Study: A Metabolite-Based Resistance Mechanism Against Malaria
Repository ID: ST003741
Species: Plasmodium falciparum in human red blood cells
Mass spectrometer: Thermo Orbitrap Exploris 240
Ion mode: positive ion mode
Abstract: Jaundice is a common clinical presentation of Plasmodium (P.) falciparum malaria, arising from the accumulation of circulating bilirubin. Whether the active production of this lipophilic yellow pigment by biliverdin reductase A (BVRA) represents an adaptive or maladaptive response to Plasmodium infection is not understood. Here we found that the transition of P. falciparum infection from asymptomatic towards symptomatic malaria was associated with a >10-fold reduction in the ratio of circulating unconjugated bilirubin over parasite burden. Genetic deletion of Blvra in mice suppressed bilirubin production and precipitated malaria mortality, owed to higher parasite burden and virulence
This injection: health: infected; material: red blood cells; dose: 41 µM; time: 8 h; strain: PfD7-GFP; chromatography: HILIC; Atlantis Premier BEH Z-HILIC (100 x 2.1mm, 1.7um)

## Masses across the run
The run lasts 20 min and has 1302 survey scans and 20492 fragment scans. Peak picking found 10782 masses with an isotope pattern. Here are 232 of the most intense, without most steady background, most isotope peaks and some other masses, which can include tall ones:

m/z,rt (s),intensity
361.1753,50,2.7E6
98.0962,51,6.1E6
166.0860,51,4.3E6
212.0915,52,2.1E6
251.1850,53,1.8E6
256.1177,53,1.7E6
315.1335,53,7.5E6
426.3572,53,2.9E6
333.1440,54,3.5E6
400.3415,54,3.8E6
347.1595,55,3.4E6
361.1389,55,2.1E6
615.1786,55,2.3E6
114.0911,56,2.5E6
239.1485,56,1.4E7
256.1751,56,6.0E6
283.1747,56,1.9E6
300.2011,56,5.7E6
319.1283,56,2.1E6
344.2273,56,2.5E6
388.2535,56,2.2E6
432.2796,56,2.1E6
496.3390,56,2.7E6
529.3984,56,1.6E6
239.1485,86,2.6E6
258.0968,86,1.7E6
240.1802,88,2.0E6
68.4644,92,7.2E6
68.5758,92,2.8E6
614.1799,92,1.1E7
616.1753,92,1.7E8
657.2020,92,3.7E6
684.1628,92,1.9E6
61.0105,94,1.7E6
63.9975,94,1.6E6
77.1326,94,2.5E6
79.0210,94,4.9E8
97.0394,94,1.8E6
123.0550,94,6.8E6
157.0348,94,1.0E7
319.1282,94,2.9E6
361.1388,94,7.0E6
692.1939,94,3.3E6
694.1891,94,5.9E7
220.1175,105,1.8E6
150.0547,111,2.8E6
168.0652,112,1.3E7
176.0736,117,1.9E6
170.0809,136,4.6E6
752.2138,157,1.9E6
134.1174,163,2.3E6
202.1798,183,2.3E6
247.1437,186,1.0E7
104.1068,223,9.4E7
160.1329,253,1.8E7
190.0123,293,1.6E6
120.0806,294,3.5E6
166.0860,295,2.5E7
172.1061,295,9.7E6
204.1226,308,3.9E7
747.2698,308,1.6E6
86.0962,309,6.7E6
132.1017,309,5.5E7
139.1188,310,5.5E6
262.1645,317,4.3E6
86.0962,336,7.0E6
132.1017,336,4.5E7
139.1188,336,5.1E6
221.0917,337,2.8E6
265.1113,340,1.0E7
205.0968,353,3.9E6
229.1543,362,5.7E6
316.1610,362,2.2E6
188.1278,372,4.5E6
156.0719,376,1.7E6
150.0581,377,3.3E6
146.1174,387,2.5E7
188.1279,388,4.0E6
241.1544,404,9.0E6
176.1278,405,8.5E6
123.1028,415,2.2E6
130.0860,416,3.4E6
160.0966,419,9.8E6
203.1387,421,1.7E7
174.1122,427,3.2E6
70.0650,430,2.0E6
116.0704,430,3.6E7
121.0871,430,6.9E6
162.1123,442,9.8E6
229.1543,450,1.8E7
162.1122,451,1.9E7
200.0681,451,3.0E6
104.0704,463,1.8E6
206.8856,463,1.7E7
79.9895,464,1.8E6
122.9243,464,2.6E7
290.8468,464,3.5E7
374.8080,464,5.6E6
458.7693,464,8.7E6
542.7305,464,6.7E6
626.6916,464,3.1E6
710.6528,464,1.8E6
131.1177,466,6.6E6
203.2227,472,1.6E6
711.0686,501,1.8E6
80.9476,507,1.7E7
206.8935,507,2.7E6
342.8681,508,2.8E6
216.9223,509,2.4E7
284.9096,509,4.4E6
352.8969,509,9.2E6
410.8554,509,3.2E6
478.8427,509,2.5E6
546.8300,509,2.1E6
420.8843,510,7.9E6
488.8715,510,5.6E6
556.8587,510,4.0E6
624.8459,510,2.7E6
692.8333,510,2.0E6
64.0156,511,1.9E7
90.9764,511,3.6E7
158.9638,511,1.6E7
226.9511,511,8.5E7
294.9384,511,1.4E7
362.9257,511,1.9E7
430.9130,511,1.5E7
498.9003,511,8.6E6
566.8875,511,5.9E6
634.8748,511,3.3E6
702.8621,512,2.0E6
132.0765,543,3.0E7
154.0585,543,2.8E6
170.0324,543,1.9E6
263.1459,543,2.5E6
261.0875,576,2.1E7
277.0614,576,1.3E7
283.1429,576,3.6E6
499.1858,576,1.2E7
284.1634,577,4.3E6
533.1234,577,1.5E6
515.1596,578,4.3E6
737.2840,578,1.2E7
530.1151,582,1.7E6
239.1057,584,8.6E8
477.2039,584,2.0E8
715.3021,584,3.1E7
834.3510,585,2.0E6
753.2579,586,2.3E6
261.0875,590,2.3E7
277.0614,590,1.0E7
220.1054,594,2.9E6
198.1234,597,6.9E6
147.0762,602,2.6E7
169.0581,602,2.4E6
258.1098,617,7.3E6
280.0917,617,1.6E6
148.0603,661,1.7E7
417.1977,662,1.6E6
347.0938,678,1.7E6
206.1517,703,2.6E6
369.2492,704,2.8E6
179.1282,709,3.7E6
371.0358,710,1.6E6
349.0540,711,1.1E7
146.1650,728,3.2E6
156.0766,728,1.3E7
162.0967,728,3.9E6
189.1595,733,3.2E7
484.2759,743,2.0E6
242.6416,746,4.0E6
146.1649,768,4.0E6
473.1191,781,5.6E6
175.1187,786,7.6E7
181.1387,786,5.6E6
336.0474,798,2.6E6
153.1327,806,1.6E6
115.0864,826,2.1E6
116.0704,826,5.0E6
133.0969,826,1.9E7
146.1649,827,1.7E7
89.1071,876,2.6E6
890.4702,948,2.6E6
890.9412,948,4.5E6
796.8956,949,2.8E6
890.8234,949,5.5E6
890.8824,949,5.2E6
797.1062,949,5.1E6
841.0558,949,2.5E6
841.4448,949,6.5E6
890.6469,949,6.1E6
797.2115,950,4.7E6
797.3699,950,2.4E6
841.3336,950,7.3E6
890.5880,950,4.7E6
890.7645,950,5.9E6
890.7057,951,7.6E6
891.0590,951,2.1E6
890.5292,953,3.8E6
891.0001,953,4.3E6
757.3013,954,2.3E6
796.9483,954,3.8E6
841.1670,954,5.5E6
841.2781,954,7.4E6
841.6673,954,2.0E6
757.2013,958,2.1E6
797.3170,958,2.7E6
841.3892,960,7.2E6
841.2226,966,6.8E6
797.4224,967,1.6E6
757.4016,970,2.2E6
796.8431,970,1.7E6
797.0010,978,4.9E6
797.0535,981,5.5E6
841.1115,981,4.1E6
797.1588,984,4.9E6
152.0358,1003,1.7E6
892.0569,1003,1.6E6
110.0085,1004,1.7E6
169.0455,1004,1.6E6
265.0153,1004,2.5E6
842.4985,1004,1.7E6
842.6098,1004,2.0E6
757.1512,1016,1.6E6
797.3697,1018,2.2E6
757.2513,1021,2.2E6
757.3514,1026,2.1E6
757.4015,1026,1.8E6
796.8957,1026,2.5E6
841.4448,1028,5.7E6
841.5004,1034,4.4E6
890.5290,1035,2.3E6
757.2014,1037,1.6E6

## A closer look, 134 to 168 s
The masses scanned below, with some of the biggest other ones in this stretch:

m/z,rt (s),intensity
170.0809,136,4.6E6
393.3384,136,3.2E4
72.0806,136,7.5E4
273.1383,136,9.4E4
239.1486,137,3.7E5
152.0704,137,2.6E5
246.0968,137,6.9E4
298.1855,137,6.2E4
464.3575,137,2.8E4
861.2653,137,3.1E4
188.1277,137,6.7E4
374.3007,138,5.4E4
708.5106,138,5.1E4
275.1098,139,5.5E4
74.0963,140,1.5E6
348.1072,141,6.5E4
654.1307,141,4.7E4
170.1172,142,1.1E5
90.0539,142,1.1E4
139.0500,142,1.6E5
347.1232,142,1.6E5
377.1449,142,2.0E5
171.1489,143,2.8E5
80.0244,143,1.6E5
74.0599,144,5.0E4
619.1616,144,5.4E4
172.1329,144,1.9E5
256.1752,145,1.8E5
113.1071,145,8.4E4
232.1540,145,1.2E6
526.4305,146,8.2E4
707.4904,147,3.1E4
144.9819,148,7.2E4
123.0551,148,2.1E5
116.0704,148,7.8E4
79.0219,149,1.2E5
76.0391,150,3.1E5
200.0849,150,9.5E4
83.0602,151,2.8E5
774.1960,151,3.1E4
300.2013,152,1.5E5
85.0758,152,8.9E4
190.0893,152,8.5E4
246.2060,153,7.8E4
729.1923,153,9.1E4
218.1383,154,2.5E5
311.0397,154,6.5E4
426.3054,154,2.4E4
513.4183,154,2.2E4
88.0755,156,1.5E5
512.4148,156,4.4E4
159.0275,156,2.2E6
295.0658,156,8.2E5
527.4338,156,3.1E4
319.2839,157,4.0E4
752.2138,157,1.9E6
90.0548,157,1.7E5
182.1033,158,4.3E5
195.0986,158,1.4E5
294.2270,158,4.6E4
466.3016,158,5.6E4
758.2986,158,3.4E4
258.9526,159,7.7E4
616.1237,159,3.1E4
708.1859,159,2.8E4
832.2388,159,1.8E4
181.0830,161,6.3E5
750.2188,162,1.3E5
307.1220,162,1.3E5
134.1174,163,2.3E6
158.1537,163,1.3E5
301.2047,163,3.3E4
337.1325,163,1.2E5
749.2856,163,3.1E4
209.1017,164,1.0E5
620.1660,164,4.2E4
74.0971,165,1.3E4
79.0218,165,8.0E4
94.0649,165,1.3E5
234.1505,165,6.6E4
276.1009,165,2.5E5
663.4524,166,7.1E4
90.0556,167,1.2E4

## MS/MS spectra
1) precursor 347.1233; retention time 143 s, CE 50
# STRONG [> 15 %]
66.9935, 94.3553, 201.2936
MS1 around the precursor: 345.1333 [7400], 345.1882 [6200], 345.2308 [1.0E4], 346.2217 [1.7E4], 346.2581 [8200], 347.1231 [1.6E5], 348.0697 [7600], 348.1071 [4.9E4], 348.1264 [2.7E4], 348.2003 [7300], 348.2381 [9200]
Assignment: Tentative composition C17H19N2O6+. A better scan would help confirm this. Some main peaks are unassigned, so the spectrum may be mixed.

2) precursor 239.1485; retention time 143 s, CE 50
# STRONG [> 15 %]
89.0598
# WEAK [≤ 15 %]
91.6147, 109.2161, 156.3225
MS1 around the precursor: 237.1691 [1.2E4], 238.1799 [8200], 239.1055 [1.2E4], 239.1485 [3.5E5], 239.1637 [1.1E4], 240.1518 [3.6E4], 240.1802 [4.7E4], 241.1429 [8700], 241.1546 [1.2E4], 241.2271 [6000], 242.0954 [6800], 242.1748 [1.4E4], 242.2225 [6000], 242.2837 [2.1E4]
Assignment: [M+H]+ of C10H22O6; best candidate, uncertain: pentaethylene glycol, OCCOCCOCCOCCOCCO. A better scan would help confirm this.
Fragment ions: 89.0598: C4H9O2+
Chance of each structure for C10H22O6 [M+H]+: pentaethylene glycol, OCCOCCOCCOCCOCCO, p=0.55; not listed, p=0.45

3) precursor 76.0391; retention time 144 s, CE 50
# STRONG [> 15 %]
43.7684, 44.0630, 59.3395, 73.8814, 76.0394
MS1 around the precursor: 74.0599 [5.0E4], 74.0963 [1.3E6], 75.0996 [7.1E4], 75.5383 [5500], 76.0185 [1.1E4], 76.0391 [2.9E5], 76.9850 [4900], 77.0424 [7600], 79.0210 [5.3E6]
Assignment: Tentative composition C2H6NO2+. A better scan would help confirm this. Some main peaks are unassigned, so the spectrum may be mixed.

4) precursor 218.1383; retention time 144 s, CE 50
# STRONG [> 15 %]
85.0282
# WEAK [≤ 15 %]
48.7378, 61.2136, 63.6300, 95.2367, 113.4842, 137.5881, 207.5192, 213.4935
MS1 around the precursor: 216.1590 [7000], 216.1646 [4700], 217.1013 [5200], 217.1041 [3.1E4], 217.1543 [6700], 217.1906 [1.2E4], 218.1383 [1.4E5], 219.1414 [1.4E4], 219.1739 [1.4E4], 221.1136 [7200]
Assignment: The ion is C10H20NO4+. A better scan would help confirm this.
Fragment ions: 85.0282: C4H5O2+

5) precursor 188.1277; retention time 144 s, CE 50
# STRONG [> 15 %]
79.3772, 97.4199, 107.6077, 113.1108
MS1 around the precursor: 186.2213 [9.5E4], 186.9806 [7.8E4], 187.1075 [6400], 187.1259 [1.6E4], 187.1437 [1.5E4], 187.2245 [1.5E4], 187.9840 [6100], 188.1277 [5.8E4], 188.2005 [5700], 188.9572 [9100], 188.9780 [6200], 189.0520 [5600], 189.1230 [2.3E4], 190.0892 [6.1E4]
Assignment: Tentative composition C9H18NO3+. A better scan would help confirm this. Some main peaks are unassigned, so the spectrum may be mixed.

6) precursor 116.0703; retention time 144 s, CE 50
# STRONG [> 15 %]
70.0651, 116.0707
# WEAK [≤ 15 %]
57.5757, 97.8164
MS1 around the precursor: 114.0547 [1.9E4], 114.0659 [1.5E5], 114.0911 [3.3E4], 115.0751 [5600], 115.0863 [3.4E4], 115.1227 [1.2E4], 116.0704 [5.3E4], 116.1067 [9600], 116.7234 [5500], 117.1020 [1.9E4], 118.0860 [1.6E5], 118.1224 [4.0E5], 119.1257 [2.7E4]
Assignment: Likely formula C5H9NO2 ([M+H]+, ion C5H10NO2+). Class: Carboxylic acids and derivatives. A better scan would help confirm this.
Fragment ions: 116.0707: C5H10NO2+ (precursor); 70.0651: C4H8N+
Chance of each structure for C5H9NO2 [M+H]+: Proline, O=C(O)C1CCCN1, p=0.33; not listed, p=0.67

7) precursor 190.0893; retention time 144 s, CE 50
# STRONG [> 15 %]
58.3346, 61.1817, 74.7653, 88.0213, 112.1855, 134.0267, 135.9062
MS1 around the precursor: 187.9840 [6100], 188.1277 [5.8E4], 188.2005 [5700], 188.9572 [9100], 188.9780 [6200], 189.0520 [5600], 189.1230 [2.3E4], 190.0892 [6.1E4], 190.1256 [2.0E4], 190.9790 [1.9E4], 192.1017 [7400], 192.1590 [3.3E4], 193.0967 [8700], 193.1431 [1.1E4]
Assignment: Likely formula C8H15NO2S ([M+H]+, ion C8H16NO2S+). Some main peaks are unassigned, so the spectrum may be mixed.

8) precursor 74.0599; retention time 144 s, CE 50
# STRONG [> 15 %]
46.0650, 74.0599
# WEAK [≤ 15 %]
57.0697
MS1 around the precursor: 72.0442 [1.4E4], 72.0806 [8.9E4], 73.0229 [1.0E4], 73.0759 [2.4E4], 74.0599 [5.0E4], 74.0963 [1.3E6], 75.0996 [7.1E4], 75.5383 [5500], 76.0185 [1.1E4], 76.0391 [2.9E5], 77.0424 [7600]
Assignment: Likely formula C3H7NO ([M+H]+, ion C3H8NO+). The spectrum may be mixed.
Fragment ions: 74.0599: C3H8NO+ (precursor); 46.0650: C2H8N+
Chance of each structure for C3H7NO [M+H]+: Dimethylformamide, CN(C)C=O, p=0.49; N-Methylacetamide, CNC(C)=O, p=0.11; not listed, p=0.40

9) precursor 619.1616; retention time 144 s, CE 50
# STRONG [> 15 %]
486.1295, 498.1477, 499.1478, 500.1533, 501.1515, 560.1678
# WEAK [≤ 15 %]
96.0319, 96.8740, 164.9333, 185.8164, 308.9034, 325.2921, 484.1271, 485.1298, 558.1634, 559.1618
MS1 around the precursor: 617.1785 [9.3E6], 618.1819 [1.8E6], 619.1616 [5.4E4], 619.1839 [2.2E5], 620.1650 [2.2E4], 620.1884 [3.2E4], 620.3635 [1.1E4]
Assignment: Candidate ion formulas, none certain: C32H26F3N4O4S+, score 0.25. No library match. The spectrum may be mixed.

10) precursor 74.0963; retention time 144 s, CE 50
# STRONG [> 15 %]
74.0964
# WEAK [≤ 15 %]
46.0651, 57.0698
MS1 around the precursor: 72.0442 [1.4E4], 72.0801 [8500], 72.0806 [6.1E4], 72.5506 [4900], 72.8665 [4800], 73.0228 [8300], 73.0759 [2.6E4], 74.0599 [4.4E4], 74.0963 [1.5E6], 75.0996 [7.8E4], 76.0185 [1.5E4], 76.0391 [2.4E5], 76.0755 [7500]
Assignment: The ion is C4H12N+. Class: Organonitrogen compounds. May be an in-source fragment.
Fragment ions: 74.0964: C4H12N+ (precursor); 57.0698: C4H9+; 46.0651: C2H8N+

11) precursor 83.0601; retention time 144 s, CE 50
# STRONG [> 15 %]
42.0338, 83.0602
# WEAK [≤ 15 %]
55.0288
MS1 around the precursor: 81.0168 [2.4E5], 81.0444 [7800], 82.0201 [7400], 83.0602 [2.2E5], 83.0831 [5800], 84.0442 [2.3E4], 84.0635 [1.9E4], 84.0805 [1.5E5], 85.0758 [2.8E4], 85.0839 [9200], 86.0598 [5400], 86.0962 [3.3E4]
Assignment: The ion is C4H7N2+. A better scan would help confirm this.
Fragment ions: 83.0602: C4H7N2+ (precursor); 42.0338: C2H4N+

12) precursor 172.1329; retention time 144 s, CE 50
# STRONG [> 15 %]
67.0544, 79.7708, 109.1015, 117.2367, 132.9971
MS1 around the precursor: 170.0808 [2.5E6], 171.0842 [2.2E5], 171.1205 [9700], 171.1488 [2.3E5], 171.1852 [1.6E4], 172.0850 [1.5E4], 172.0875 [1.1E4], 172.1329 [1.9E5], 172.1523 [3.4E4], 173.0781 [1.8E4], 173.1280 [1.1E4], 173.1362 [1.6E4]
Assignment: The ion is C9H18NO2+.
Fragment ions: 109.1015: C8H13+; 67.0544: C5H7+

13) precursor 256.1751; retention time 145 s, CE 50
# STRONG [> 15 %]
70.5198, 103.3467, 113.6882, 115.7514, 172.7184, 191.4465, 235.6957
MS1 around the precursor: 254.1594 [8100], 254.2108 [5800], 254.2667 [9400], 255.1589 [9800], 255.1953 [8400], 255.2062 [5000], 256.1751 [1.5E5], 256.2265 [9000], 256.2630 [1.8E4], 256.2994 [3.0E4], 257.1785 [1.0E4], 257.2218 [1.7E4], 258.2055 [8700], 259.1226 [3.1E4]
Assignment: Tentative composition C10H26NO6+. This ion alone may not settle the call. Some main peaks are unassigned, so the spectrum may be mixed.

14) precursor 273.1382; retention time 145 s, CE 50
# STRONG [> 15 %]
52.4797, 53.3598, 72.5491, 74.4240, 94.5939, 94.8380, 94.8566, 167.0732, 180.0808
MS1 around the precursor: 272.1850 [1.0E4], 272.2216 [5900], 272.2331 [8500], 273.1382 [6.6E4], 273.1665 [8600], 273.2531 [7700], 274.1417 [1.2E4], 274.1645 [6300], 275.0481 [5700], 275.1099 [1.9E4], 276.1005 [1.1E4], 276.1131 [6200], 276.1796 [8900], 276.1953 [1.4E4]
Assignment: The ion is C19H17N2+. A better scan would help confirm this. Some main peaks are unassigned, so the spectrum may be mixed.

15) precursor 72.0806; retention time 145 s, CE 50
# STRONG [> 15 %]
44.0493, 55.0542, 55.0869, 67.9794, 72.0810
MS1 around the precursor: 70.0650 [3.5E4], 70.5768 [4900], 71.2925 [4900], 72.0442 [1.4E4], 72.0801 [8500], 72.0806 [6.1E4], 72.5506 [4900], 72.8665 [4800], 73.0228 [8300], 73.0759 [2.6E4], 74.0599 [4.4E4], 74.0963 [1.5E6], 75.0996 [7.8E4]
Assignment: The ion is C4H10N+. May be an in-source fragment.
Fragment ions: 72.0810: C4H10N+ (precursor); 55.0542: C4H7+; 44.0493: C2H6N+

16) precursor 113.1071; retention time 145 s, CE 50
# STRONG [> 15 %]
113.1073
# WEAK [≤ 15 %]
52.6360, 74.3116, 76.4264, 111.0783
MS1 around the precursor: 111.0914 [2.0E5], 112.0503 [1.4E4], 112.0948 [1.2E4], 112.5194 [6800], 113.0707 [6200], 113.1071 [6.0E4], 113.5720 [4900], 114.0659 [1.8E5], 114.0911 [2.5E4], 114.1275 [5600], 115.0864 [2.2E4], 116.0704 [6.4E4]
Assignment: The ion is C6H13N2+. A better scan would help confirm this.

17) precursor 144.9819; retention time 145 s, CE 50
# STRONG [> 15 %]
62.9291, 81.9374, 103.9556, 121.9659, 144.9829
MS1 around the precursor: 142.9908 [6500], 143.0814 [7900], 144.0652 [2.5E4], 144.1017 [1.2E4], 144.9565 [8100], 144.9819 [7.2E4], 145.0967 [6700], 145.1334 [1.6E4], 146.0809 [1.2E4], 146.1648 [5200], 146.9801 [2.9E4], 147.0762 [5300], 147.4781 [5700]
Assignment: Likely inorganic or metal-containing ion.

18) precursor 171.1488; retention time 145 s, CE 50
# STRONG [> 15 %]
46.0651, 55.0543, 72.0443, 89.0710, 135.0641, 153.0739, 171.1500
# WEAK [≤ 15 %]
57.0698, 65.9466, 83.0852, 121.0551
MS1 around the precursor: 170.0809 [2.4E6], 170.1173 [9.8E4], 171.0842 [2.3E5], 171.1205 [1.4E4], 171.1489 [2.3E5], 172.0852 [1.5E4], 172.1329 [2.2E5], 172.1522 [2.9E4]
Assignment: The ion is C9H19N2O+. The spectrum may be mixed.

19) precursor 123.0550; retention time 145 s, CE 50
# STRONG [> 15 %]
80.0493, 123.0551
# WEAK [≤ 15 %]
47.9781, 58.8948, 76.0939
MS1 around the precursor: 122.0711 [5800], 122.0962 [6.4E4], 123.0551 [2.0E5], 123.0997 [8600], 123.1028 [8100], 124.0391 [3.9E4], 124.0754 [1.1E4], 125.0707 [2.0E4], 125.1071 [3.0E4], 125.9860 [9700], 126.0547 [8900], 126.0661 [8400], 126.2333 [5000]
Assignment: Likely formula C6H6N2O ([M+H]+, ion C6H7N2O+).
Fragment ions: 123.0551: C6H7N2O+ (precursor); 80.0493: C5H6N+
Chance of each structure for C6H6N2O [M+H]+: Nicotinamide, NC(=O)c1cccnc1, p=0.43; Isonicotinamide, NC(=O)c1ccncc1, p=0.10; 4H-pyrrolo[1,2-e][1,2,5]oxadiazine, C1=NOc2cccn2C1, p=0.04; not listed, p=0.43

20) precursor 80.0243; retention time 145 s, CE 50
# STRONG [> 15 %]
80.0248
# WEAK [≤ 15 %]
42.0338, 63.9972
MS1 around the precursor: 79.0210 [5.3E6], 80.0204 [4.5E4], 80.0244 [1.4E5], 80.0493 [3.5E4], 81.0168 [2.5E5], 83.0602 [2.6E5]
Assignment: The ion is C2H7OS+. The selected precursor is its M+1 isotope peak.

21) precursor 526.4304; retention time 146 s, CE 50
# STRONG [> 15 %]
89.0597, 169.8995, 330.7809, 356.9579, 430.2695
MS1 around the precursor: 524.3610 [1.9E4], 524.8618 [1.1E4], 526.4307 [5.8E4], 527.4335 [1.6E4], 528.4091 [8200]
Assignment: Tentative composition C27H60NO8+. A better scan would help confirm this. Some main peaks are unassigned, so the spectrum may be mixed.

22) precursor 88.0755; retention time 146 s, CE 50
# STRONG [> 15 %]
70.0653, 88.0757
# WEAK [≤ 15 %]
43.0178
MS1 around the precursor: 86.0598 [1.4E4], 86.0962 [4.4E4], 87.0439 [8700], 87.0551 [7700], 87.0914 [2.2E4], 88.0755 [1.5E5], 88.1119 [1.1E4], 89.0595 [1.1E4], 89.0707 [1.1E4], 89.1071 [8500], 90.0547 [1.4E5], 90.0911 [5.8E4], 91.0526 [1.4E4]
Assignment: Likely formula C4H9NO ([M+H]+, ion C4H10NO+).
Fragment ions: 88.0757: C4H10NO+ (precursor); 70.0653: C4H8N+; 43.0178: C2H3O+
Chance of each structure for C4H9NO [M+H]+: Dimethylacetamide, CC(=O)N(C)C, p=0.24; 3-aminobutan-2-one, CC(=O)C(C)N, p=0.07; pyrrolidin-3-ol, OC1CCNC1, p=0.04; 2-(1-Aziridinyl)ethanol, OCCN1CC1, p=0.03; not listed, p=0.62

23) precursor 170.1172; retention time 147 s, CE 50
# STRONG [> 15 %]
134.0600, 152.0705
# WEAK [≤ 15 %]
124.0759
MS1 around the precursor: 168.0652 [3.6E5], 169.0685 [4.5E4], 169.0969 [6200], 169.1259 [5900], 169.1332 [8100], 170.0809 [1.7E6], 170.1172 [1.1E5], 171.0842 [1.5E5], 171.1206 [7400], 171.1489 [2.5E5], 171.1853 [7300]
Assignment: Tentative composition C9H16NO2+. A better scan would help confirm this. Some main peaks are unassigned, so the spectrum may be mixed. The spectrum may be mixed.

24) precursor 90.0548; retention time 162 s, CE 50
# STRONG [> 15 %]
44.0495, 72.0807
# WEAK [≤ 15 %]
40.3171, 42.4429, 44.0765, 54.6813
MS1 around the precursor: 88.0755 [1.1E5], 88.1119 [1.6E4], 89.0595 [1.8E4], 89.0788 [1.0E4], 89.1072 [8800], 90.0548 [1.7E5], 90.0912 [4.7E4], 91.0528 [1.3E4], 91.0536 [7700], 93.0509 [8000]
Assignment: [M+H]+ of C3H7NO2; best candidate, uncertain: Alanine, CC(N)C(=O)O. Class: Carboxylic acids and derivatives.
Fragment ions: 44.0495: C2H6N+
Chance of each structure for C3H7NO2 [M+H]+: Alanine, CC(N)C(=O)O, p=0.51; Sarcosine, CNCC(=O)O, p=0.13; not listed, p=0.36

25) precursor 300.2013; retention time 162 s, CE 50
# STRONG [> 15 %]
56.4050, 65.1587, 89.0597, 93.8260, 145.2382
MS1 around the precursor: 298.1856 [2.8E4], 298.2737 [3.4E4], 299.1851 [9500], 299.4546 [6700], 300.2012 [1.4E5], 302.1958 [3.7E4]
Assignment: The ion is C12H30NO7+. This ion alone may not settle the call. Some main peaks are unassigned, so the spectrum may be mixed.

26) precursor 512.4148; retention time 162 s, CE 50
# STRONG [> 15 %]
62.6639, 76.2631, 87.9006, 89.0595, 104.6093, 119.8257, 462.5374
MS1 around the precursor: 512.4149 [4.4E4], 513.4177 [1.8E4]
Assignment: Tentative composition C26H58NO8+. Some main peaks are unassigned, so the spectrum may be mixed.

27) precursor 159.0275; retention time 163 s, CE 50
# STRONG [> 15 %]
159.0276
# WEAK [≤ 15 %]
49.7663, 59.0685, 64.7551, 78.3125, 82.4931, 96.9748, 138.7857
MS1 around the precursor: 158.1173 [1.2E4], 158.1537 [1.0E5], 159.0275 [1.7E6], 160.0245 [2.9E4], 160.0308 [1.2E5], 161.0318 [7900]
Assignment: Tentative composition C5H4N4NaO+. A better scan would help confirm this.

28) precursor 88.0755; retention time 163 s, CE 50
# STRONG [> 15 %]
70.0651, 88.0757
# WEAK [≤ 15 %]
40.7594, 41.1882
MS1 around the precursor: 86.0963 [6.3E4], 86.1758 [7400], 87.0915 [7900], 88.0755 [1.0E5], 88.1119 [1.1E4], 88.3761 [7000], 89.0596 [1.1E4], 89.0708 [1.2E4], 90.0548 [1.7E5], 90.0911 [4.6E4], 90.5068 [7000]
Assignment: Likely formula C4H9NO ([M+H]+, ion C4H10NO+). A better scan would help confirm this.
Fragment ions: 88.0757: C4H10NO+ (precursor); 70.0651: C4H8N+
Chance of each structure for C4H9NO [M+H]+: Dimethylacetamide, CC(=O)N(C)C, p=0.22; 3-aminobutan-2-one, CC(=O)C(C)N, p=0.06; pyrrolidin-3-ol, OC1CCNC1, p=0.03; 2-(1-Aziridinyl)ethanol, OCCN1CC1, p=0.03; not listed, p=0.66

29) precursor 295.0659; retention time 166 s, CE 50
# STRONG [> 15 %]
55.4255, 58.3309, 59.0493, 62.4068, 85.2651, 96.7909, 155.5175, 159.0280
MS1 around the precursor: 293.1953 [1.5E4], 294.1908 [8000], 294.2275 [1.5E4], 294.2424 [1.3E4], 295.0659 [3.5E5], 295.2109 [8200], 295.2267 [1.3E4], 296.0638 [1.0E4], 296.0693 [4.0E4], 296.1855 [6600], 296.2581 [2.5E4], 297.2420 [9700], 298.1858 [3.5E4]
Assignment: Appears at about the same time as scan 27, and the two masses fit one molecule, C5H4N4O, as [M+Na]+ there and [2M+Na]+ here. So this ion is probably C10H8N8NaO2+.

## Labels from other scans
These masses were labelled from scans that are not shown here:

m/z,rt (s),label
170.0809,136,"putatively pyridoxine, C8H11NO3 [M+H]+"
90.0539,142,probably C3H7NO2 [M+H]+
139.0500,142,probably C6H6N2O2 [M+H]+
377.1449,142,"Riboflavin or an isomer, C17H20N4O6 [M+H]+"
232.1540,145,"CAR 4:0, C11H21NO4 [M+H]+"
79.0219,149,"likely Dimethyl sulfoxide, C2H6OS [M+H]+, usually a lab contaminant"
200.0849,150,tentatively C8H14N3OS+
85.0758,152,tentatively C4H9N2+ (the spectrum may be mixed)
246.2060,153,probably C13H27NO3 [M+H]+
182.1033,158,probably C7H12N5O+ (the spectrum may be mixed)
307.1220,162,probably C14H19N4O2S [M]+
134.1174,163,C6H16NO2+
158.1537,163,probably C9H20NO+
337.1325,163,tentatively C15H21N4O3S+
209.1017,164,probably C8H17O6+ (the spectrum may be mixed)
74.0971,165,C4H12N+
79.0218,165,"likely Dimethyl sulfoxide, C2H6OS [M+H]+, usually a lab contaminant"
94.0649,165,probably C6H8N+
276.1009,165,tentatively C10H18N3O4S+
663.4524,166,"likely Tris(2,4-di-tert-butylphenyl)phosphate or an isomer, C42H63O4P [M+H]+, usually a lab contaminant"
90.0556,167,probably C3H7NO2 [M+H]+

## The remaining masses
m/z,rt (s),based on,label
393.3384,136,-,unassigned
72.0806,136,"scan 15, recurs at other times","C4H10N+ (perhaps background, or a peak's tail)"
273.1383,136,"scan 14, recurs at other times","probably C19H17N2+ (the spectrum may be mixed) (perhaps background, or a peak's tail)"
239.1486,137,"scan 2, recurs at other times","tentatively pentaethylene glycol, C10H22O6 [M+H]+, usually a lab contaminant (perhaps background, or a peak's tail)"
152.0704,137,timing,probably [M+H-H2O]+ of the molecule that gives 170.0809 (putatively pyridoxine)
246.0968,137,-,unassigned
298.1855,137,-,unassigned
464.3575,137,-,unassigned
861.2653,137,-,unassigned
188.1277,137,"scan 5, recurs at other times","tentatively C9H18NO3+ (the spectrum may be mixed) (perhaps background, or a peak's tail)"
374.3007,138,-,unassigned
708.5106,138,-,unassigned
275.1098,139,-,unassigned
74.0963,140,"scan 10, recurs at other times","C4H12N+ (perhaps background, or a peak's tail)"
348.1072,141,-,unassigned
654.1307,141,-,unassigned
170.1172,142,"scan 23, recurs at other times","tentatively C9H16NO2+ (the spectrum may be mixed) (perhaps background, or a peak's tail)"
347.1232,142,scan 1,tentatively C17H19N2O6+ (the spectrum may be mixed)
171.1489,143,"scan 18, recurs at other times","probably C9H19N2O+ (the spectrum may be mixed) (perhaps background, or a peak's tail)"
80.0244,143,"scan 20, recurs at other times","perhaps an isotope peak of C2H7OS+ (perhaps background, or a peak's tail)"
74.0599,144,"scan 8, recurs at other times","probably C3H7NO [M+H]+ (the spectrum may be mixed) (perhaps background, or a peak's tail)"
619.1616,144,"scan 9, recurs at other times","unassigned (perhaps background, or a peak's tail)"
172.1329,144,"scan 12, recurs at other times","C9H18NO2+ (perhaps background, or a peak's tail)"
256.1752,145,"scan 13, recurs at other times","tentatively C10H26NO6+ (the spectrum may be mixed) (perhaps background, or a peak's tail)"
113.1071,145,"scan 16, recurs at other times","probably C6H13N2+ (perhaps background, or a peak's tail)"
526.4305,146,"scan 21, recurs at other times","tentatively C27H60NO8+ (the spectrum may be mixed) (perhaps background, or a peak's tail)"
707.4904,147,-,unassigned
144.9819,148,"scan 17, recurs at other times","probably an inorganic or metal-containing ion (perhaps background, or a peak's tail)"
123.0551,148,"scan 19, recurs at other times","probably C6H6N2O [M+H]+ (perhaps background, or a peak's tail)"
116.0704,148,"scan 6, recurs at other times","probably C5H9NO2 [M+H]+ (perhaps background, or a peak's tail)"
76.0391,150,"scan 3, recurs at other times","tentatively C2H6NO2+ (the spectrum may be mixed) (perhaps background, or a peak's tail)"
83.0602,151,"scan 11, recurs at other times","probably C4H7N2+ (perhaps background, or a peak's tail)"
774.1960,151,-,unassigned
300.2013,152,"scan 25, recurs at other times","probably C12H30NO7+ (the spectrum may be mixed) (perhaps background, or a peak's tail)"
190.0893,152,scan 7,probably C8H15NO2S [M+H]+ (the spectrum may be mixed)
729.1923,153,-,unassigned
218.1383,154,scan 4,probably C10H20NO4+
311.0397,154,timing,probably [2M+K]+ of the molecule that gives 159.0275 (tentatively C5H4N4O)
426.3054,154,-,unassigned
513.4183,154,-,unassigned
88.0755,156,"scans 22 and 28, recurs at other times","probably C4H9NO [M+H]+ (perhaps background, or a peak's tail)"
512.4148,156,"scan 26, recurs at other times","tentatively C26H58NO8+ (the spectrum may be mixed) (perhaps background, or a peak's tail)"
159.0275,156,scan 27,"tentatively C5H4N4NaO+, which with 295.0658 and 311.0397 fits [M+Na]+ of C5H4N4O"
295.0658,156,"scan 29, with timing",probably [2M+Na]+ of the molecule that gives 159.0275 (tentatively C5H4N4O)
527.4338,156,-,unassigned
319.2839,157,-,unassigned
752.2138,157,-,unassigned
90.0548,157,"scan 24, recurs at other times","tentatively Alanine, C3H7NO2 [M+H]+ (perhaps background, or a peak's tail)"
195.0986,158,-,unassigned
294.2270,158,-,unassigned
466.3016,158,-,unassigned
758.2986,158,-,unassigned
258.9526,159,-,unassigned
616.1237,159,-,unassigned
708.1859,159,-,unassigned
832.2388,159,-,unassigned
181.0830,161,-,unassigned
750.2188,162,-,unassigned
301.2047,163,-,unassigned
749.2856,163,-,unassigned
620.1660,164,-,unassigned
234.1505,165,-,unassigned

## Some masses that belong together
- At 136 s, 2 masses probably come from one molecule, putatively pyridoxine (C8H11NO3): 170.0809 [M+H]+ and 152.0704 [M+H-H2O]+.
- At 156 s, 3 masses probably come from one molecule, C5H4N4O: 159.0275 [M+Na]+, 295.0658 [2M+Na]+ and 311.0397 [2M+K]+.